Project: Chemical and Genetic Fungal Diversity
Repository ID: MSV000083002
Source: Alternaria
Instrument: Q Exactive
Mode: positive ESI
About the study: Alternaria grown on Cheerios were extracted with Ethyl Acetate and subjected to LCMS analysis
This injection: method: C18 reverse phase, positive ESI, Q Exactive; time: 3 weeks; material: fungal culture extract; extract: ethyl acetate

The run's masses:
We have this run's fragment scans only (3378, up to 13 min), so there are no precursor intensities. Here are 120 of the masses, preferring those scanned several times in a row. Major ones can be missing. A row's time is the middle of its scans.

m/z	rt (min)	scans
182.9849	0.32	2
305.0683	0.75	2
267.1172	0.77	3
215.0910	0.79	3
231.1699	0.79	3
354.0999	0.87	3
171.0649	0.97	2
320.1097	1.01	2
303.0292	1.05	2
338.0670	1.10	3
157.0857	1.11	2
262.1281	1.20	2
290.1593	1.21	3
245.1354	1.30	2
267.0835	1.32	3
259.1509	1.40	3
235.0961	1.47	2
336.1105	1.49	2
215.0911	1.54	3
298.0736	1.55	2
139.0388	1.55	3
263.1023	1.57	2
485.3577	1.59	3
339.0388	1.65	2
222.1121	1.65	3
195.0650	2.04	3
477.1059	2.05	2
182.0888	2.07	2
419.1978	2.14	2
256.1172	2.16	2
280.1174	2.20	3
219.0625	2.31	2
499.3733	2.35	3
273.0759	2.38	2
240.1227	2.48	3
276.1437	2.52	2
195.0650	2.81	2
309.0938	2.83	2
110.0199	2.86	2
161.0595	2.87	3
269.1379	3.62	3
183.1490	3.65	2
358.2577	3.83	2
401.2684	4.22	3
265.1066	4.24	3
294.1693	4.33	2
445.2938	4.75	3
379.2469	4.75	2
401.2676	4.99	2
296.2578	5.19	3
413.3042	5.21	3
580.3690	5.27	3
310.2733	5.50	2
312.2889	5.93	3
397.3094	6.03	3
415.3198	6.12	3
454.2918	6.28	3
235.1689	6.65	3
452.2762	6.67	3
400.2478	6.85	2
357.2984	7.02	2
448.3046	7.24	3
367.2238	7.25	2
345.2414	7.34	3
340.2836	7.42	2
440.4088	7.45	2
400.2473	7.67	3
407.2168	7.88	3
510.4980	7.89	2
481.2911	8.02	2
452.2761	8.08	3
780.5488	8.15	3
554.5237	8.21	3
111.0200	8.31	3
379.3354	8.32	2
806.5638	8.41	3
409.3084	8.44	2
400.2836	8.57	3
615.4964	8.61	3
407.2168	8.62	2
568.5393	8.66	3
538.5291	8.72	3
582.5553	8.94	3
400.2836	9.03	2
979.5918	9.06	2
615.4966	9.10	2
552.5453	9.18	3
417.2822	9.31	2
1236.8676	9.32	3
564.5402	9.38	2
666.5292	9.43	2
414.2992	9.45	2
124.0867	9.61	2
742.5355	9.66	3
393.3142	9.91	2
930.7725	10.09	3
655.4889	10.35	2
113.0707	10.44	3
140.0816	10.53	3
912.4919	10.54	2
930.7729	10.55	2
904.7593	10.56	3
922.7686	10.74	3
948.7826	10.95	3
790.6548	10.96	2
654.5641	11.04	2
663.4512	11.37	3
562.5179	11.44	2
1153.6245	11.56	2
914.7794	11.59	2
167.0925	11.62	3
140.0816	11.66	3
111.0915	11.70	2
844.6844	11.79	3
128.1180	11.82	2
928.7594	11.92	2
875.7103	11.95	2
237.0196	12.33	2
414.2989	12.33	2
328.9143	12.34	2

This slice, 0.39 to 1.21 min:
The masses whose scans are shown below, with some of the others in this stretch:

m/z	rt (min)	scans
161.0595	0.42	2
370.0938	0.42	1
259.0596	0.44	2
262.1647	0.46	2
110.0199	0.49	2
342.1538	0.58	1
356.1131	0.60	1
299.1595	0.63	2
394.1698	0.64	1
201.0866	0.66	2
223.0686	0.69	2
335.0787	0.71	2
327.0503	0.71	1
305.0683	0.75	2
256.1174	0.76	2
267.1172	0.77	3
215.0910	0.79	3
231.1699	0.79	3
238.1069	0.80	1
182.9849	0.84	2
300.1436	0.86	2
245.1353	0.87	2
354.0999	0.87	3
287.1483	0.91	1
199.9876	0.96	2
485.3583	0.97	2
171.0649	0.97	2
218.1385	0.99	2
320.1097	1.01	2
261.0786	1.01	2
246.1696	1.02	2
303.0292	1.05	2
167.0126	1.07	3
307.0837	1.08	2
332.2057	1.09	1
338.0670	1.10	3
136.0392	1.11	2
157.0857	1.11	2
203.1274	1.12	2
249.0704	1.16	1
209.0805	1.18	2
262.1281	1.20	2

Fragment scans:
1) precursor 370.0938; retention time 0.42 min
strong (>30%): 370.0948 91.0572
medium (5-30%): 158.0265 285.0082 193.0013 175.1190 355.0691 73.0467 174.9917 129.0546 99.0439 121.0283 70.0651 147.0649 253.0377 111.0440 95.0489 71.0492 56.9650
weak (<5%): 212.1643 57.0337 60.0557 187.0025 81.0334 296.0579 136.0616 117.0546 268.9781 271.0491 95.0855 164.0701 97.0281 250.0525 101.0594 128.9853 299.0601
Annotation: Fragments with one fitting formula: 147.0649 C6H11O4+, 129.0546 C6H9O3+, 111.0440 C6H7O2+, 99.0439 C5H7O2+, 70.0651 C4H8N+. Formula: undetermined. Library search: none.

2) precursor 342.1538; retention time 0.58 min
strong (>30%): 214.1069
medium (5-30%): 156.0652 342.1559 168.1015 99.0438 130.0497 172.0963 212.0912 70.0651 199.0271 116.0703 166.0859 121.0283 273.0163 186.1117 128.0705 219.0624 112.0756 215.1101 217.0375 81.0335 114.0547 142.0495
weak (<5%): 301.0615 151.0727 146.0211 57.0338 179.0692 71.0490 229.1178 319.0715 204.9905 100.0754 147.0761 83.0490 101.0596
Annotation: C16H24NO7+; most likely C16H23NO7 as [M+H]+. No structure assigned.

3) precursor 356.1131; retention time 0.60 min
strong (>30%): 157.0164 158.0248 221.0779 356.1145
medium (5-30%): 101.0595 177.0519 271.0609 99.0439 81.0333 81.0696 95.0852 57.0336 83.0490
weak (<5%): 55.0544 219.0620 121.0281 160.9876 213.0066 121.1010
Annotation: Fragments with one fitting formula: 101.0595 C5H9O2+, 99.0439 C5H7O2+, 95.0852 C7H11+, 81.0696 C6H9+, 81.0333 C5H5O+. Formula candidates: C14H23NNaO6S+, score 0.18. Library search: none.

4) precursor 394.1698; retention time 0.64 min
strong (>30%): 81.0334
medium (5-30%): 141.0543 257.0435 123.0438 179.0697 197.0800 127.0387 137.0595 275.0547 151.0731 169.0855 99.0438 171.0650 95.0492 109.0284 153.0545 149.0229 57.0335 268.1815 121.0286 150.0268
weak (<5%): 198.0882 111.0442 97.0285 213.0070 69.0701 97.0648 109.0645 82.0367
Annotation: C16H28NO10+; most likely C16H24O10 as [M+NH4]+. No structure assigned.
Chance of each structure for C16H24O10 [M+NH4]+: CCOC1(C)OC2OC(COC(C)=O)C(OC(C)=O)C(OC(C)=O)C2O1: 0.21; COC1(COC(C)=O)OCC(COC(C)=O)C(OC(C)=O)C1OC(C)=O: 0.06; CC(O)C1C(OC2OC(CO)C(O)C(O)C2O)OC=C2C(=O)OCCC21: 0.05; none of these: 0.68

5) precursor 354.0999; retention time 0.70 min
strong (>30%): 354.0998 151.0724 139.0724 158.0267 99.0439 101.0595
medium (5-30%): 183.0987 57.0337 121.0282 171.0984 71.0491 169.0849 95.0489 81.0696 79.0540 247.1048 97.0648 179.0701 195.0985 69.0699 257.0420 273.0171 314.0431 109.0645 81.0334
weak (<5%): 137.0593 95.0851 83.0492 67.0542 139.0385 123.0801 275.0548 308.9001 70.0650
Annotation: Fragments with one fitting formula: 101.0595 C5H9O2+, 99.0439 C5H7O2+, 95.0489 C6H7O+, 71.0491 C4H7O+, 57.0337 C3H5O+. Formula: undetermined. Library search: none.

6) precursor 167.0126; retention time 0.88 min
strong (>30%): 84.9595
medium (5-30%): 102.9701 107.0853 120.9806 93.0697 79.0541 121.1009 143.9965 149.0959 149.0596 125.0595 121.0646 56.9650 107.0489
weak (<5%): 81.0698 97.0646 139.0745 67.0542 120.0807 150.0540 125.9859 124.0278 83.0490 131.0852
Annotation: Reads as calcium adduct ion (CaC5H7N2O2+). A better scan would help confirm this.

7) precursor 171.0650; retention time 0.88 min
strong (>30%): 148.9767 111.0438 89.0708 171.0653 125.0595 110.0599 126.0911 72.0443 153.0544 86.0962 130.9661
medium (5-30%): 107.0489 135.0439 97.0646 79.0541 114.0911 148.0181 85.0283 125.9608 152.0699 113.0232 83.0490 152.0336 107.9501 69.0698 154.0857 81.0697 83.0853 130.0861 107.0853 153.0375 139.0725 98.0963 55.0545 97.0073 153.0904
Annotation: Losses from the precursor: H2O to 153.0544, CH2O2 to 125.0595, C2H4O2 to 111.0438, CH2O2 + H2O to 107.0489. Fragments with one fitting formula: 153.0544 C8H9O3+, 125.0595 C7H9O2+, 111.0438 C6H7O2+, 110.0599 C6H8NO+, 89.0708 C3H9N2O+. Formula: undetermined. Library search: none.

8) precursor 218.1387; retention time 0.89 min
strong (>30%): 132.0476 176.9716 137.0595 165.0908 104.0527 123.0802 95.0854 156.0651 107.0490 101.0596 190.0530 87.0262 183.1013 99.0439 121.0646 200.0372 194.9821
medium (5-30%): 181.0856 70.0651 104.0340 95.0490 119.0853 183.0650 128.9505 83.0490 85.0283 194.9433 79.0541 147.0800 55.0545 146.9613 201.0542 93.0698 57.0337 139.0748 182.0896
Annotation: Losses from the precursor: H2O + NH3 to 183.1013. Ion formula probably C10H20NO4+.

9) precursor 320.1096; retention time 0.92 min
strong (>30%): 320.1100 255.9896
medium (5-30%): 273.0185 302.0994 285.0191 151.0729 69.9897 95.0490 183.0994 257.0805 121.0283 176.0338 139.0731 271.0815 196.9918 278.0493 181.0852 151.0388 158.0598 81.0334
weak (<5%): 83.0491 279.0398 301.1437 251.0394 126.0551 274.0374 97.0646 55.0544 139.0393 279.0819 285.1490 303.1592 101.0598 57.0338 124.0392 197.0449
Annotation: Losses from the precursor: H2O to 302.0994. C14H19NNaO6+; most likely C14H19NO6 as [M+Na]+. No structure assigned.

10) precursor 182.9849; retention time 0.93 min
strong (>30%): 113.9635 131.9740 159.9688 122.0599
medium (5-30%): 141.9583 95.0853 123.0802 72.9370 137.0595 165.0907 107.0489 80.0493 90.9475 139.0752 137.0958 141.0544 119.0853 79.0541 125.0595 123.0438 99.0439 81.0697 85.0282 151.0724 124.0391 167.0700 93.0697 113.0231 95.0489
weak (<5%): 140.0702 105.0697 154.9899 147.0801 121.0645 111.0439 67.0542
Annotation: Reads as iron adduct ion (FeC5H7N2O2+). A better scan would help confirm this.

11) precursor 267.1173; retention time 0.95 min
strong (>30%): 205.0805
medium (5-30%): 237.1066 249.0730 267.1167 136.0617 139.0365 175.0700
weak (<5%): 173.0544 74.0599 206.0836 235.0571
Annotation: Losses from the precursor: CH2O to 237.1066. C8H16N6NaO3+; most likely C8H16N6O3 as [M+Na]+. No structure assigned.
Chance of each structure for C8H16N6O3 [M+Na]+: COCN(COC)c1nc(N)nc(NCO)n1: 0.47; COCNc1nc(NCO)nc(NCOC)n1: 0.10; COCNc1nc(N)nc(N(CO)COC)n1: 0.05; none of these: 0.38

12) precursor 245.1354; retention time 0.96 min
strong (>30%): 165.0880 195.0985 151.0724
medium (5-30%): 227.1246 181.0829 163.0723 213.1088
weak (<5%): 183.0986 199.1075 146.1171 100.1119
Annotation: Losses from the precursor: H2O to 227.1246. Ion formula probably C8H17N6O3+.

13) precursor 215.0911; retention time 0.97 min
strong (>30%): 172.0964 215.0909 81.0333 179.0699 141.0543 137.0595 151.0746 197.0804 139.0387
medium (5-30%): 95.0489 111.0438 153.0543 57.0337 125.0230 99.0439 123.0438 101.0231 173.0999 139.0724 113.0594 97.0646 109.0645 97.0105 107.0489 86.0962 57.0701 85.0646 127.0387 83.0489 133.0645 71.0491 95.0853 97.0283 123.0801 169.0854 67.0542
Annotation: Losses from the precursor: H2O to 197.0804, 2 H2O to 179.0699, CH2O2 + H2O to 151.0746, C5H8O4 to 83.0489. Fragments with one fitting formula: 141.0543 C7H9O3+, 139.0387 C7H7O3+, 111.0438 C6H7O2+, 95.0489 C6H7O+, 81.0333 C5H5O+. Formula: undetermined. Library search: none.

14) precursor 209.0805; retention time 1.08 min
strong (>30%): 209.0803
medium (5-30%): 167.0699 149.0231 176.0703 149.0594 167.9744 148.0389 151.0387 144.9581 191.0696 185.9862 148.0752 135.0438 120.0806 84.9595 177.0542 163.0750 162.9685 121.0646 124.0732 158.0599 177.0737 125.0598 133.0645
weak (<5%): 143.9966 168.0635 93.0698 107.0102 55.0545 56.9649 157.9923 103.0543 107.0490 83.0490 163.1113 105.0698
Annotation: Losses from the precursor: H2O to 191.0696, CH4O to 177.0542, C2H2O to 167.0699, C2H4O2 to 149.0594. Fragments with one fitting formula: 125.0598 C7H9O2+, 121.0646 C8H9O+, 103.0543 C8H7+, 93.0698 C7H9+, 55.0545 C4H7+. Formula: undetermined. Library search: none.

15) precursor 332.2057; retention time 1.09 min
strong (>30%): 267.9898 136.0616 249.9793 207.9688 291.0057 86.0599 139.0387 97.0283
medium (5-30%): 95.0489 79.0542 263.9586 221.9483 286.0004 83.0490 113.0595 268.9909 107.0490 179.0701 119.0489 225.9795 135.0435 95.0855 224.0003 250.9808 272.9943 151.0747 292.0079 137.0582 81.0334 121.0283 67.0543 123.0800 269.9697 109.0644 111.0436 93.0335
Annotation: Ion formula probably C16H30NO6+. A better scan would help confirm this. Some main peaks are unassigned, so the spectrum may be mixed.

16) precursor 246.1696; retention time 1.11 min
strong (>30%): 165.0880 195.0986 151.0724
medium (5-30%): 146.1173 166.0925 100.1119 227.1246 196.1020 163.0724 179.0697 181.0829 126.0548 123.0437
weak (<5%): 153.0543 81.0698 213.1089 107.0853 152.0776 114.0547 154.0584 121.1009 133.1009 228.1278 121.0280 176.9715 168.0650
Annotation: Losses from the precursor: C6H10O4 to 100.1119. Ion formula probably C12H24NO4+. Some main peaks are unassigned, so the spectrum may be mixed.

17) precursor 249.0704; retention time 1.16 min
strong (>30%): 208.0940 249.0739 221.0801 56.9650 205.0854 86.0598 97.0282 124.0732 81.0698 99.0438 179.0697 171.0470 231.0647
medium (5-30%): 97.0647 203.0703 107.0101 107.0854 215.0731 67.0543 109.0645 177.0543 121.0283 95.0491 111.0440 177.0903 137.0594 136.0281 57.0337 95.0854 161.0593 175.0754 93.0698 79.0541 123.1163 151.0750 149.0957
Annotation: Fragments with one fitting formula: 107.0854 C8H11+, 97.0647 C6H9O+, 97.0282 C5H5O2+, 86.0598 C4H8NO+, 81.0698 C6H9+. Formula: undetermined. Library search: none.

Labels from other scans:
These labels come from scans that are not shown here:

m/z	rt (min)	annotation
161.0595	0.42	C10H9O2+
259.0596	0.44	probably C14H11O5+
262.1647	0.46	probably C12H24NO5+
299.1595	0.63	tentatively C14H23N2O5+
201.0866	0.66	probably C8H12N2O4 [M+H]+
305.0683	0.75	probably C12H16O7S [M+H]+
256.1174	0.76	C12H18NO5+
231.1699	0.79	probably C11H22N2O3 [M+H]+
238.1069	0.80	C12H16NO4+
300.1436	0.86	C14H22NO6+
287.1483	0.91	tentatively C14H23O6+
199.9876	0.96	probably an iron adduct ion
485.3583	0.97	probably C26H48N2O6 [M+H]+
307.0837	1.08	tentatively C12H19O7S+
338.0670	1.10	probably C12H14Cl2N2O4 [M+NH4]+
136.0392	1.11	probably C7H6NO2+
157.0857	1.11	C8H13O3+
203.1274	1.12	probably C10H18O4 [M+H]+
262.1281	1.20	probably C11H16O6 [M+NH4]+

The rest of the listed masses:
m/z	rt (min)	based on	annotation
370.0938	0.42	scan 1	unassigned
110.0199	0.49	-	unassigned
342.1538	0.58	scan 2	probably C16H23NO7 [M+H]+
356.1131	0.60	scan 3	unassigned
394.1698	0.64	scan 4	probably C16H24O10 [M+NH4]+
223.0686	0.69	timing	probably [M+Na]+ of the molecule that gives 201.0866 (C8H12N2O4)
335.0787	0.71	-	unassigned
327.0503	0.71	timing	probably [M+Na]+ of the molecule that gives 305.0683 (C12H16O7S)
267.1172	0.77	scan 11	probably C8H16N6O3 [M+Na]+
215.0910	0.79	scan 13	unassigned
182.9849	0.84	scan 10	probably an iron adduct ion
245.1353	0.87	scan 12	tentatively C8H17N6O3+
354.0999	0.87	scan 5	unassigned
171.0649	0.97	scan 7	unassigned
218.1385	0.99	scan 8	tentatively C10H20NO4+
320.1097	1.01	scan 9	probably C14H19NO6 [M+Na]+
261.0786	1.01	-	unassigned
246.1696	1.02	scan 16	tentatively C12H24NO4+ (the spectrum may be mixed)
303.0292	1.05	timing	probably [M+H-H2O]+ of the molecule that gives 338.0670 (C12H14Cl2N2O4)
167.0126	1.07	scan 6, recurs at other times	probably a calcium adduct ion (perhaps background, or a peak's tail)
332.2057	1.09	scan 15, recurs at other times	tentatively C16H30NO6+ (the spectrum may be mixed) (perhaps background, or a peak's tail)
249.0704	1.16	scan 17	unassigned
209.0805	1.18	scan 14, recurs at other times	unassigned (perhaps background, or a peak's tail)

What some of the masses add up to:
- At 0.66 min, 2 masses probably come from one molecule, C8H12N2O4: 201.0866 [M+H]+ and 223.0686 [M+Na]+.
- At 0.75 min, 2 masses probably come from one molecule, C12H16O7S: 305.0683 [M+H]+ and 327.0503 [M+Na]+.
- At 1.10 min, 2 masses probably come from one molecule, C12H14Cl2N2O4: 338.0670 [M+NH4]+ and 303.0292 [M+H-H2O]+.